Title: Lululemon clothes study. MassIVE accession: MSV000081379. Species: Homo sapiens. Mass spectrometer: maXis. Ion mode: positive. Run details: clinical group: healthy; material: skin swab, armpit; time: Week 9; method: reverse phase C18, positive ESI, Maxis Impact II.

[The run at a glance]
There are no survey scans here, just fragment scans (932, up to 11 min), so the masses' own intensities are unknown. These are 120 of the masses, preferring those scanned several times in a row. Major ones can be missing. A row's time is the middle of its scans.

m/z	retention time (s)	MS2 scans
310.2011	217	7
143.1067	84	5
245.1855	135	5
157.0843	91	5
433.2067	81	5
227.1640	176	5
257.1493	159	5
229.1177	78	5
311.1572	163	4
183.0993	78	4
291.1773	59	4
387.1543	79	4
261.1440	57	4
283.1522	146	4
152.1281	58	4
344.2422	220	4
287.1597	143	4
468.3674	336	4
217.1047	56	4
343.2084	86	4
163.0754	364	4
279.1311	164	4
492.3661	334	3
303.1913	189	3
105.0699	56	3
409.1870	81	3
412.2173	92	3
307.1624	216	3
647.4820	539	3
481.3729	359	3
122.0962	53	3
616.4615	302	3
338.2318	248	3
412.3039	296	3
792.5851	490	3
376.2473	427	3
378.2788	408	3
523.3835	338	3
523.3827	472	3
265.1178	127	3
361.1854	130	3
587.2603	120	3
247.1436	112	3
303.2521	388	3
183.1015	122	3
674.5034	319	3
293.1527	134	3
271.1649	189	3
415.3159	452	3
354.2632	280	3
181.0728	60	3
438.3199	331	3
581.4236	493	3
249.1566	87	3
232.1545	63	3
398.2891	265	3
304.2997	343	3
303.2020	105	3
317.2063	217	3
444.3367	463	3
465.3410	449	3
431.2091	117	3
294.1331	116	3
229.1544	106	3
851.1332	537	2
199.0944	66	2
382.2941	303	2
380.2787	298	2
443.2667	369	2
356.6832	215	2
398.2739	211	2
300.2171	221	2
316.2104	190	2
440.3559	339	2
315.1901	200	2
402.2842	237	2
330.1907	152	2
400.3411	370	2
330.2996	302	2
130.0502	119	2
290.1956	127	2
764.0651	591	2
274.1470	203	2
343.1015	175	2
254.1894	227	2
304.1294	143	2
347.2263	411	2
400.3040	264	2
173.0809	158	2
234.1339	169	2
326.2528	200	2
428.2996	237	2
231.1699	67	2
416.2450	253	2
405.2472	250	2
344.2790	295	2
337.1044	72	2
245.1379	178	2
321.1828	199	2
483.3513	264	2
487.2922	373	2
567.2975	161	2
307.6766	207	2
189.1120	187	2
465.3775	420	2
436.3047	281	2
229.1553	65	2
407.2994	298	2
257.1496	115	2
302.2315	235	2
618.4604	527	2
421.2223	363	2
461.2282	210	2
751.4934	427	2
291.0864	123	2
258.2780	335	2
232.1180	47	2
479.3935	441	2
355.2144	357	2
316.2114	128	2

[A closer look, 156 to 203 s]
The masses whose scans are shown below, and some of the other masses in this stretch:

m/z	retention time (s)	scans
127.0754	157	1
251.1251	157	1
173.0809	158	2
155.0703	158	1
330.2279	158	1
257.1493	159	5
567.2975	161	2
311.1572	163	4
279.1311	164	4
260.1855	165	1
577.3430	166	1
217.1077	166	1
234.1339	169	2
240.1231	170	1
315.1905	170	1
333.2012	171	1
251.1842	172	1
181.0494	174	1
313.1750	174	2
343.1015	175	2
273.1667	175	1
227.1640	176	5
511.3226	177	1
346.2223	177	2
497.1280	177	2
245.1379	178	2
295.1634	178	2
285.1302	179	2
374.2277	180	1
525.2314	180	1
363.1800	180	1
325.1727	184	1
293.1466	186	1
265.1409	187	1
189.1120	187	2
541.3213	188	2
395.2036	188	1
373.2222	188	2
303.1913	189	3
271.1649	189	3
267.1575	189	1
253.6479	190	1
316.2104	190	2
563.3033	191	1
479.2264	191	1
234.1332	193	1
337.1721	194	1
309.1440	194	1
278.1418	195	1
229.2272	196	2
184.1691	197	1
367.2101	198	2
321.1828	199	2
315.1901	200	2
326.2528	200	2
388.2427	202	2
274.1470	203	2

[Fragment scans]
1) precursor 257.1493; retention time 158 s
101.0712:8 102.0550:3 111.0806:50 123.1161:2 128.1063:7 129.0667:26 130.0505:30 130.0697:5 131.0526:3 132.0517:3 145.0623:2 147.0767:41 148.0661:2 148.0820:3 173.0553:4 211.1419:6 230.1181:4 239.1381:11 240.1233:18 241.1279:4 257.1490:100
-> Ion C12H21N2O4+, likely [M+H]+ of C12H20N2O4; structure open. (p = 0.92). Class: Carboxylic acids and derivatives.
Assigned peaks:
  101.0712: C4H9N2O+
  102.0550: C4H8NO2+
  111.0806: C7H11O+
  123.1161: C9H15+
  128.1063: C7H14NO+
  129.0667: C5H9N2O2+
  130.0505: C5H8NO3+
  145.0623: C5H9N2O3+
  147.0767: C5H11N2O3+
  173.0553: C6H9N2O4+
  211.1419: C11H19N2O2+
  239.1381: C12H19N2O3+
  240.1233: C12H18NO4+
  257.1490: C12H21N2O4+ (precursor)

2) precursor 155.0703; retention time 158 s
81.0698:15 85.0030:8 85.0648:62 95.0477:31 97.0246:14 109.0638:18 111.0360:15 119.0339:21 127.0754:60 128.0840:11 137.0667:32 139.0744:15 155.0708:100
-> Ion C8H11O3+, likely [M+H]+ of C8H10O3; structure open. (p = 0.90).
Assigned peaks:
  81.0698: C6H9+
  85.0648: C5H9O+
  95.0477: C6H7O+
  109.0638: C7H9O+
  127.0754: C7H11O2+
  155.0708: C8H11O3+ (precursor)
Chance of each structure for C8H10O3 [M+H]+:
  0.05 3-acetyl-3-methyl-4-methylideneoxolan-2-one, C=C1COC(=O)C1(C)C(C)=O
  0.04 3-but-2-en-2-yloxolane-2,5-dione, CC=C(C)C1CC(=O)OC1=O
  0.03 3-hydroxy-3a,4,5,7a-tetrahydro-3H-1-benzofuran-2-one, O=C1OC2C=CCCC2C1O
  0.88 other

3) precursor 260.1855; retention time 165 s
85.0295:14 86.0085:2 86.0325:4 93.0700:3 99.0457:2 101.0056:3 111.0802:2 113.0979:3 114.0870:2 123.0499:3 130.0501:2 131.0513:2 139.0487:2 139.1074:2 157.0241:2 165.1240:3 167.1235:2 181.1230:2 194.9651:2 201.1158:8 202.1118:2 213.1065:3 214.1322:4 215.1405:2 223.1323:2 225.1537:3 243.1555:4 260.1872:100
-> Best ion formula, uncertain: C13H26NO4+.

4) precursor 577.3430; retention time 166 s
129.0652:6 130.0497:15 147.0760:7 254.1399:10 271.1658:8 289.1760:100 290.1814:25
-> Ion C26H49N4O10+, likely [2M+H]+ of C13H24N2O5; structure open. Another ion of the same compound would help confirm this. (p = 0.82).
Assigned peaks:
  129.0652: C5H9N2O2+
  130.0497: C5H8NO3+
  147.0760: C5H11N2O3+
  254.1399: C13H20NO4+
  271.1658: C13H23N2O4+
  289.1760: C13H25N2O5+

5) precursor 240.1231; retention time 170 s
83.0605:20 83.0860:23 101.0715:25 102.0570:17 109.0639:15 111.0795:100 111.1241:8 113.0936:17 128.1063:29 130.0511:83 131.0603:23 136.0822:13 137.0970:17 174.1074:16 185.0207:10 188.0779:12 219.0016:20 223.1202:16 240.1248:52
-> Best ion formula, uncertain: C12H18NO4+. Another ion of the same compound would help confirm this. (p = 0.79).
Assigned peaks:
  83.0860: C6H11+
  109.0639: C7H9O+
  111.0795: C7H11O+
  128.1063: C7H14NO+
  130.0511: C5H8NO3+
  137.0970: C9H13O+
  240.1248: C12H18NO4+ (precursor)

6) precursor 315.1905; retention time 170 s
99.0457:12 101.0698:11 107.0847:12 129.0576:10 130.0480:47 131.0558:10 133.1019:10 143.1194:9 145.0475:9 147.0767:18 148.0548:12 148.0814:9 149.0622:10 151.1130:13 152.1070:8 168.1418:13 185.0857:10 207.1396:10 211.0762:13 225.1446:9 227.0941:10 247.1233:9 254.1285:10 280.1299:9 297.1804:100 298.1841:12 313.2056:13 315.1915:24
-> Precursor loses H2O to 297.1804. Small ions: 101.0698 C4H9N2O+, 99.0457 C5H7O2+.

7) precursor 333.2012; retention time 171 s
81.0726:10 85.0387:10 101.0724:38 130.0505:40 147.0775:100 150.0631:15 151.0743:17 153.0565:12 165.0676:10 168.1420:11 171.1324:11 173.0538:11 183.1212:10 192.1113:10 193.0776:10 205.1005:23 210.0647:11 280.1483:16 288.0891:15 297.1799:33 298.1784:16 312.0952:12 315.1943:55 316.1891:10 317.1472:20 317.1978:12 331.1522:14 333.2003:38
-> Precursor loses 2 H2O to 297.1799. Small ions: 173.0538 C6H9N2O4+, 101.0724 C4H9N2O+, 85.0387 C3H5N2O+.

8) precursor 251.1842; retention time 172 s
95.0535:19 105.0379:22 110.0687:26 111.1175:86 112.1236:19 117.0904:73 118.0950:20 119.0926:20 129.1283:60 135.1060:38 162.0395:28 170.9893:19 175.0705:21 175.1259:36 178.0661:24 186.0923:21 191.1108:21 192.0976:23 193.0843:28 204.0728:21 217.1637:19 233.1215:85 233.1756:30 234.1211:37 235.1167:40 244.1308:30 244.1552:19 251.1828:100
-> Precursor loses H2O to 233.1756. Small ions: 111.1175 C8H15+.

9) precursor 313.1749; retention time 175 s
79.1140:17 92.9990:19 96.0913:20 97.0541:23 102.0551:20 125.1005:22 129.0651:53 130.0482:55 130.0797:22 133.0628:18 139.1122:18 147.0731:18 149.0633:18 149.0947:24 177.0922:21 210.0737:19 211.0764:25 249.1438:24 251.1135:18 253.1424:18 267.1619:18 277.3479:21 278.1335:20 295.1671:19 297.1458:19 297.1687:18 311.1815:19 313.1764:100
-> Best ion formula, uncertain: C15H25N2O5+. A better scan would help confirm this.

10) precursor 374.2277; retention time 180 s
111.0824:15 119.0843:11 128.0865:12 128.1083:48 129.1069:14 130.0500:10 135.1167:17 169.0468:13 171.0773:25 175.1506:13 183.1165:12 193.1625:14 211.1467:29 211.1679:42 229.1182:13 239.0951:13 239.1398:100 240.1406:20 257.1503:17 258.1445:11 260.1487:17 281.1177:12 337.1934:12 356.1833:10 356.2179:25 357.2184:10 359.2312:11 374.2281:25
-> Best ion formula, uncertain: C17H32N3O6+. A better scan would help confirm this. (p = 0.75).
Assigned peaks:
  111.0824: C7H11O+
  119.0843: C9H11+
  128.1083: C7H14NO+
  130.0500: C5H8NO3+
  135.1167: C10H15+
  169.0468: C3H9N2O6+
  171.0773: C7H11N2O3+
  183.1165: C14H15+
  229.1182: C10H17N2O4+
  239.1398: C12H19N2O3+
  257.1503: C12H21N2O4+
  258.1445: C11H20N3O4+
  260.1487: C12H22NO5+
  356.2179: C17H30N3O5+
  374.2281: C17H32N3O6+ (precursor)

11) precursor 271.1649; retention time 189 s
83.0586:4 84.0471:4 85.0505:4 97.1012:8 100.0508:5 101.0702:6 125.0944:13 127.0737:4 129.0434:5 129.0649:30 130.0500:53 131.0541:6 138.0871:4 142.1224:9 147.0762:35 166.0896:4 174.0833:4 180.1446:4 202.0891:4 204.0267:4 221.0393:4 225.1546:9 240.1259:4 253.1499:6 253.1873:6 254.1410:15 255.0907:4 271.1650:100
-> Composition C13H23N2O4+; not identified further. (p = 1.00). Class: Carboxylic acids and derivatives.
Assigned peaks:
  83.0586: C4H7N2+
  97.1012: C7H13+
  101.0702: C4H9N2O+
  125.0944: C8H13O+
  127.0737: C7H11O2+
  129.0434: C8H5N2+
  129.0649: C5H9N2O2+
  130.0500: C5H8NO3+
  142.1224: C8H16NO+
  147.0762: C5H11N2O3+
  240.1259: C12H18NO4+
  254.1410: C13H20NO4+
  271.1650: C13H23N2O4+ (precursor)

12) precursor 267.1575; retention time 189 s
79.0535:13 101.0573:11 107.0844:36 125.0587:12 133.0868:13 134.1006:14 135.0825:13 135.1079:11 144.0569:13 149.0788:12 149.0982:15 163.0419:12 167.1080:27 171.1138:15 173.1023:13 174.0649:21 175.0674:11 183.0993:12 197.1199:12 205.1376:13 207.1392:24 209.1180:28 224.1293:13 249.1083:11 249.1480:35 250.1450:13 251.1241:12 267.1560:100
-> Best ion formula, uncertain: C15H23O4+.

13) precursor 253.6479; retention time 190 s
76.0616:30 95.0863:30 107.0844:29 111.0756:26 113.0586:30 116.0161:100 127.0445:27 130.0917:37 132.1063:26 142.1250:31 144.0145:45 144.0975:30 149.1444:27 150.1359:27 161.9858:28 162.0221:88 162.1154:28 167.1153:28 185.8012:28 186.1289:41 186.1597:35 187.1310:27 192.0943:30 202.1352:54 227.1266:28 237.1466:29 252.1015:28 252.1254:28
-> Not annotated.

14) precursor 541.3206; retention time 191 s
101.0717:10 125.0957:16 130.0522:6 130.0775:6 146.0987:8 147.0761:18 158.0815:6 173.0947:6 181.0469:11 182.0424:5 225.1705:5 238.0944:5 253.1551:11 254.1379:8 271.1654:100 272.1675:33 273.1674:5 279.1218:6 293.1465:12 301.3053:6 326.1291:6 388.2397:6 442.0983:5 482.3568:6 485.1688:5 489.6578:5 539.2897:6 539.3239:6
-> Best ion formula, uncertain: C26H45N4O8+. Another ion of the same compound would help confirm this. (p = 0.56).
Assigned peaks:
  101.0717: C4H9N2O+
  125.0957: C8H13O+
  147.0761: C5H11N2O3+
  158.0815: C7H12NO3+
  181.0469: C4H9N2O6+
  225.1705: C11H21N4O+
  253.1551: C13H21N2O3+
  254.1379: C13H20NO4+
  271.1654: C13H23N2O4+

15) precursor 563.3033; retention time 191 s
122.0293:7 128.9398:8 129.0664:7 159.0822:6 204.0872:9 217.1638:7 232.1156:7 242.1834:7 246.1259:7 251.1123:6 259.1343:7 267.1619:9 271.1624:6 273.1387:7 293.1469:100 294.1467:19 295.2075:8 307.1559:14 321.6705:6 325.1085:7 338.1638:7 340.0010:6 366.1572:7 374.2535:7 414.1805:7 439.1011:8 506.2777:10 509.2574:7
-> Best ion formula, uncertain: C26H44N4NaO8+. Another ion of the same compound would help confirm this. (p = 0.57).
Assigned peaks:
  159.0822: C11H11O+
  204.0872: C8H14NO5+
  217.1638: C9H21N4O2+
  242.1834: C10H25N3NaO2+
  259.1343: C16H19O3+
  325.1085: C11H18N4NaO6+
  366.1572: C18H24NO7+
  506.2777: C25H41NNaO8+

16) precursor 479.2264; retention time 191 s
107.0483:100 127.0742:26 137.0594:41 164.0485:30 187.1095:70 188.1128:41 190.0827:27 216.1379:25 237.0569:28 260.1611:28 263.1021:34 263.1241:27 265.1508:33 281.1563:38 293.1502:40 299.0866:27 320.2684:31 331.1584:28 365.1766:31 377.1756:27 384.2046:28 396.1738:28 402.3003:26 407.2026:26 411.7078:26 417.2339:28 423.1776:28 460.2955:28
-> Best ion formula, uncertain: C25H35O9+. A better scan would help confirm this.

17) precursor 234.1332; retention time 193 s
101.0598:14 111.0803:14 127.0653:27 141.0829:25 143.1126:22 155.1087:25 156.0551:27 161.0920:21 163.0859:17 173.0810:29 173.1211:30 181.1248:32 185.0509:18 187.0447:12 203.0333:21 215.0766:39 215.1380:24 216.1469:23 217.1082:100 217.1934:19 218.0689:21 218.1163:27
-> Composition C10H20NO5+; not identified further. A better scan would help confirm this. Much of the strong signal is not assigned to this ion.

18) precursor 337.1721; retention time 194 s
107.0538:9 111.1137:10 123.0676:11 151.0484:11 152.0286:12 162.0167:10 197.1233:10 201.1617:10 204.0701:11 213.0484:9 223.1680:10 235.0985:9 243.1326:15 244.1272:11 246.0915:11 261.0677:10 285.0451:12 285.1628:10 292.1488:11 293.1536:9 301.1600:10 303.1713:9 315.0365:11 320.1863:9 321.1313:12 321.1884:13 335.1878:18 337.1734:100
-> Best ion formula, uncertain: C15H26N2NaO5+. Another ion of the same compound would help confirm this.

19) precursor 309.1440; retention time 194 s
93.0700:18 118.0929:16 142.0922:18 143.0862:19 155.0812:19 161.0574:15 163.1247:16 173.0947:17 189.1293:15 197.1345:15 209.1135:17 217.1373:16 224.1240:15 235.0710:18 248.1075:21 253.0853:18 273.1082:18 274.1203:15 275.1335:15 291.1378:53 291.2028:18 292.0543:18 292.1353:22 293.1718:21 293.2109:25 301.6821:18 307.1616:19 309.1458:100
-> Best ion formula, uncertain: C15H21N2O5+. A better scan would help confirm this.

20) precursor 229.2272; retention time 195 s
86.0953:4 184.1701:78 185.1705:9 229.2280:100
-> Ion C13H29N2O+, likely [M+H]+ of C13H28N2O; structure open. (p = 0.85). Class: Fatty Acyls. A better scan would help confirm this.
Assigned peaks:
  86.0953: C5H12N+
  184.1701: C11H22NO+
  229.2280: C13H29N2O+ (precursor)
Chance of each structure for C13H28N2O [M+H]+:
  0.25 N-[3-(dimethylamino)propyl]octanamide, CCCCCCCC(=O)NCCCN(C)C
  0.20 N-[2-(dimethylamino)ethyl]nonanamide, CCCCCCCCC(=O)NCCN(C)C
  0.55 other

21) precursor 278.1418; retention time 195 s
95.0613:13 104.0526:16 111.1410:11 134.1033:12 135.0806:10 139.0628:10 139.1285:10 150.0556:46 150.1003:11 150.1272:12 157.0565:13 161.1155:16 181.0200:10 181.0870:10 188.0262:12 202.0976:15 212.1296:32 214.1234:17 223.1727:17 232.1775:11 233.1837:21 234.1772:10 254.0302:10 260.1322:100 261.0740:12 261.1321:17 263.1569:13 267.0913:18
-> Best ion formula, uncertain: C12H24NO4S+.

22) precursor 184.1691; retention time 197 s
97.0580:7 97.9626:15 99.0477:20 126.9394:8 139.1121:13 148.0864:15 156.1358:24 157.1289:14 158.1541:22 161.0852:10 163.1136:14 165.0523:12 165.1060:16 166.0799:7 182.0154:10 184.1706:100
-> Best ion formula, uncertain: C11H22NO+. A better scan would help confirm this.

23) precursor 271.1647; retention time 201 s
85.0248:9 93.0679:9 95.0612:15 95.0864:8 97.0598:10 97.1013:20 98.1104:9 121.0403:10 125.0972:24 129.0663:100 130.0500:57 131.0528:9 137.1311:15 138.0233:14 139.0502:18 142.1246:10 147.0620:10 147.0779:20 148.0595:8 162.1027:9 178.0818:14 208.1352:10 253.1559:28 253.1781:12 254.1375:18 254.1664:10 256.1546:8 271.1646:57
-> Ion C13H23N2O4+, likely [M+H]+ of C13H22N2O4; structure open. (p = 0.81). Class: Carboxylic acids and derivatives.
Assigned peaks:
  95.0612: C5H7N2+
  95.0864: C7H11+
  97.1013: C7H13+
  121.0403: C6H5N2O+
  125.0972: C8H13O+
  129.0663: C5H9N2O2+
  130.0500: C5H8NO3+
  137.1311: C10H17+
  139.0502: C6H7N2O2+
  142.1246: C8H16NO+
  147.0779: C5H11N2O3+
  148.0595: C5H10NO4+
  208.1352: C12H18NO2+
  253.1559: C13H21N2O3+
  254.1375: C13H20NO4+
  271.1646: C13H23N2O4+ (precursor)

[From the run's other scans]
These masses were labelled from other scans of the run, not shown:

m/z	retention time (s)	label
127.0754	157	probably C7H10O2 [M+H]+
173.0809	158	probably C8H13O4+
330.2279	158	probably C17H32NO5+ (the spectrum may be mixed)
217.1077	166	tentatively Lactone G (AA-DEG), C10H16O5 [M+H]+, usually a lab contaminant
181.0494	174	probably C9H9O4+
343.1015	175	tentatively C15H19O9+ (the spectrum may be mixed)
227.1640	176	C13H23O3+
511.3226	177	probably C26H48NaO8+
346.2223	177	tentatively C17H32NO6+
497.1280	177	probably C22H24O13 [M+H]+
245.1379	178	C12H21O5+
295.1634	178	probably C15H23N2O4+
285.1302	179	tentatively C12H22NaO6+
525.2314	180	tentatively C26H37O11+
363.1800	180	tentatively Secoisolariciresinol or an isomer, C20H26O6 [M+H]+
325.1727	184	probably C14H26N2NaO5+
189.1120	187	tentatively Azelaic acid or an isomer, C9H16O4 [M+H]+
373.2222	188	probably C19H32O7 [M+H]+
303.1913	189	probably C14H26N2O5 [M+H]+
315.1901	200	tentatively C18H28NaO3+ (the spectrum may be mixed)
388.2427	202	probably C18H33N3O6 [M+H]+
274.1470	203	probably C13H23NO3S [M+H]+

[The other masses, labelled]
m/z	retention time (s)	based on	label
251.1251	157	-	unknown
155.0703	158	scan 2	probably C8H10O3 [M+H]+
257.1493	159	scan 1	probably C12H20N2O4 [M+H]+
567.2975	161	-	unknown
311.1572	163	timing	probably [M+Na]+ of the molecule that gives 577.3430 (C13H24N2O5)
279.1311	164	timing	probably [M+Na]+ of the molecule that gives 257.1493 (C12H20N2O4)
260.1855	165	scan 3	tentatively C13H26NO4+
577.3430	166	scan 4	probably C13H24N2O5 [2M+H]+
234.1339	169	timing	probably [M+NH4]+ of the molecule that gives 217.1077 (tentatively Lactone G (AA-DEG)), usually a lab contaminant
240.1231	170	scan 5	tentatively C12H18NO4+
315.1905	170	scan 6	unknown
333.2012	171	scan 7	unknown
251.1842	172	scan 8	unknown
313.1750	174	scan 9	tentatively C15H25N2O5+
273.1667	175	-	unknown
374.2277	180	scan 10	tentatively C17H32N3O6+
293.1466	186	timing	probably [M+Na]+ of the molecule that gives 271.1649 (C13H22N2O4)
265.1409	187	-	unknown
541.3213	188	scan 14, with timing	probably [2M+H]+ of the molecule that gives 271.1649 (C13H22N2O4)
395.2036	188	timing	probably [M+Na]+ of the molecule that gives 373.2222 (C19H32O7)
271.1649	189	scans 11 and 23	probably C13H22N2O4 [M+H]+
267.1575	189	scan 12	tentatively C15H23O4+
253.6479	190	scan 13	unknown
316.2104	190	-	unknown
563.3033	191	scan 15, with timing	probably [2M+Na]+ of the molecule that gives 271.1649 (C13H22N2O4)
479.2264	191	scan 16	tentatively C25H35O9+
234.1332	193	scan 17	probably C10H20NO5+ (the spectrum may be mixed)
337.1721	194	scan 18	tentatively C15H26N2NaO5+
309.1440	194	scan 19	tentatively C15H21N2O5+
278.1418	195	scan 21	tentatively C12H24NO4S+
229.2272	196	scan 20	probably C13H28N2O [M+H]+
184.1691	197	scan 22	tentatively C11H22NO+
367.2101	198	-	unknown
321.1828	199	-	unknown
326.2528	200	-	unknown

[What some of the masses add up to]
- At 159 s, 2 masses probably come from one molecule, C12H20N2O4: 257.1493 [M+H]+ and 279.1311 [M+Na]+.
- At 166 s, 2 masses probably come from one molecule, C13H24N2O5: 577.3430 [2M+H]+ and 311.1572 [M+Na]+.
- At 166 s, 2 masses probably come from one molecule, tentatively Lactone G (AA-DEG) (C10H16O5), usually a lab contaminant: 217.1077 [M+H]+ and 234.1339 [M+NH4]+.
- At 188 s, 2 masses probably come from one molecule, C19H32O7: 373.2222 [M+H]+ and 395.2036 [M+Na]+.
- At 189 s, 4 masses probably come from one molecule, C13H22N2O4: 271.1649 [M+H]+, 293.1466 [M+Na]+, 541.3213 [2M+H]+ and 563.3033 [2M+Na]+.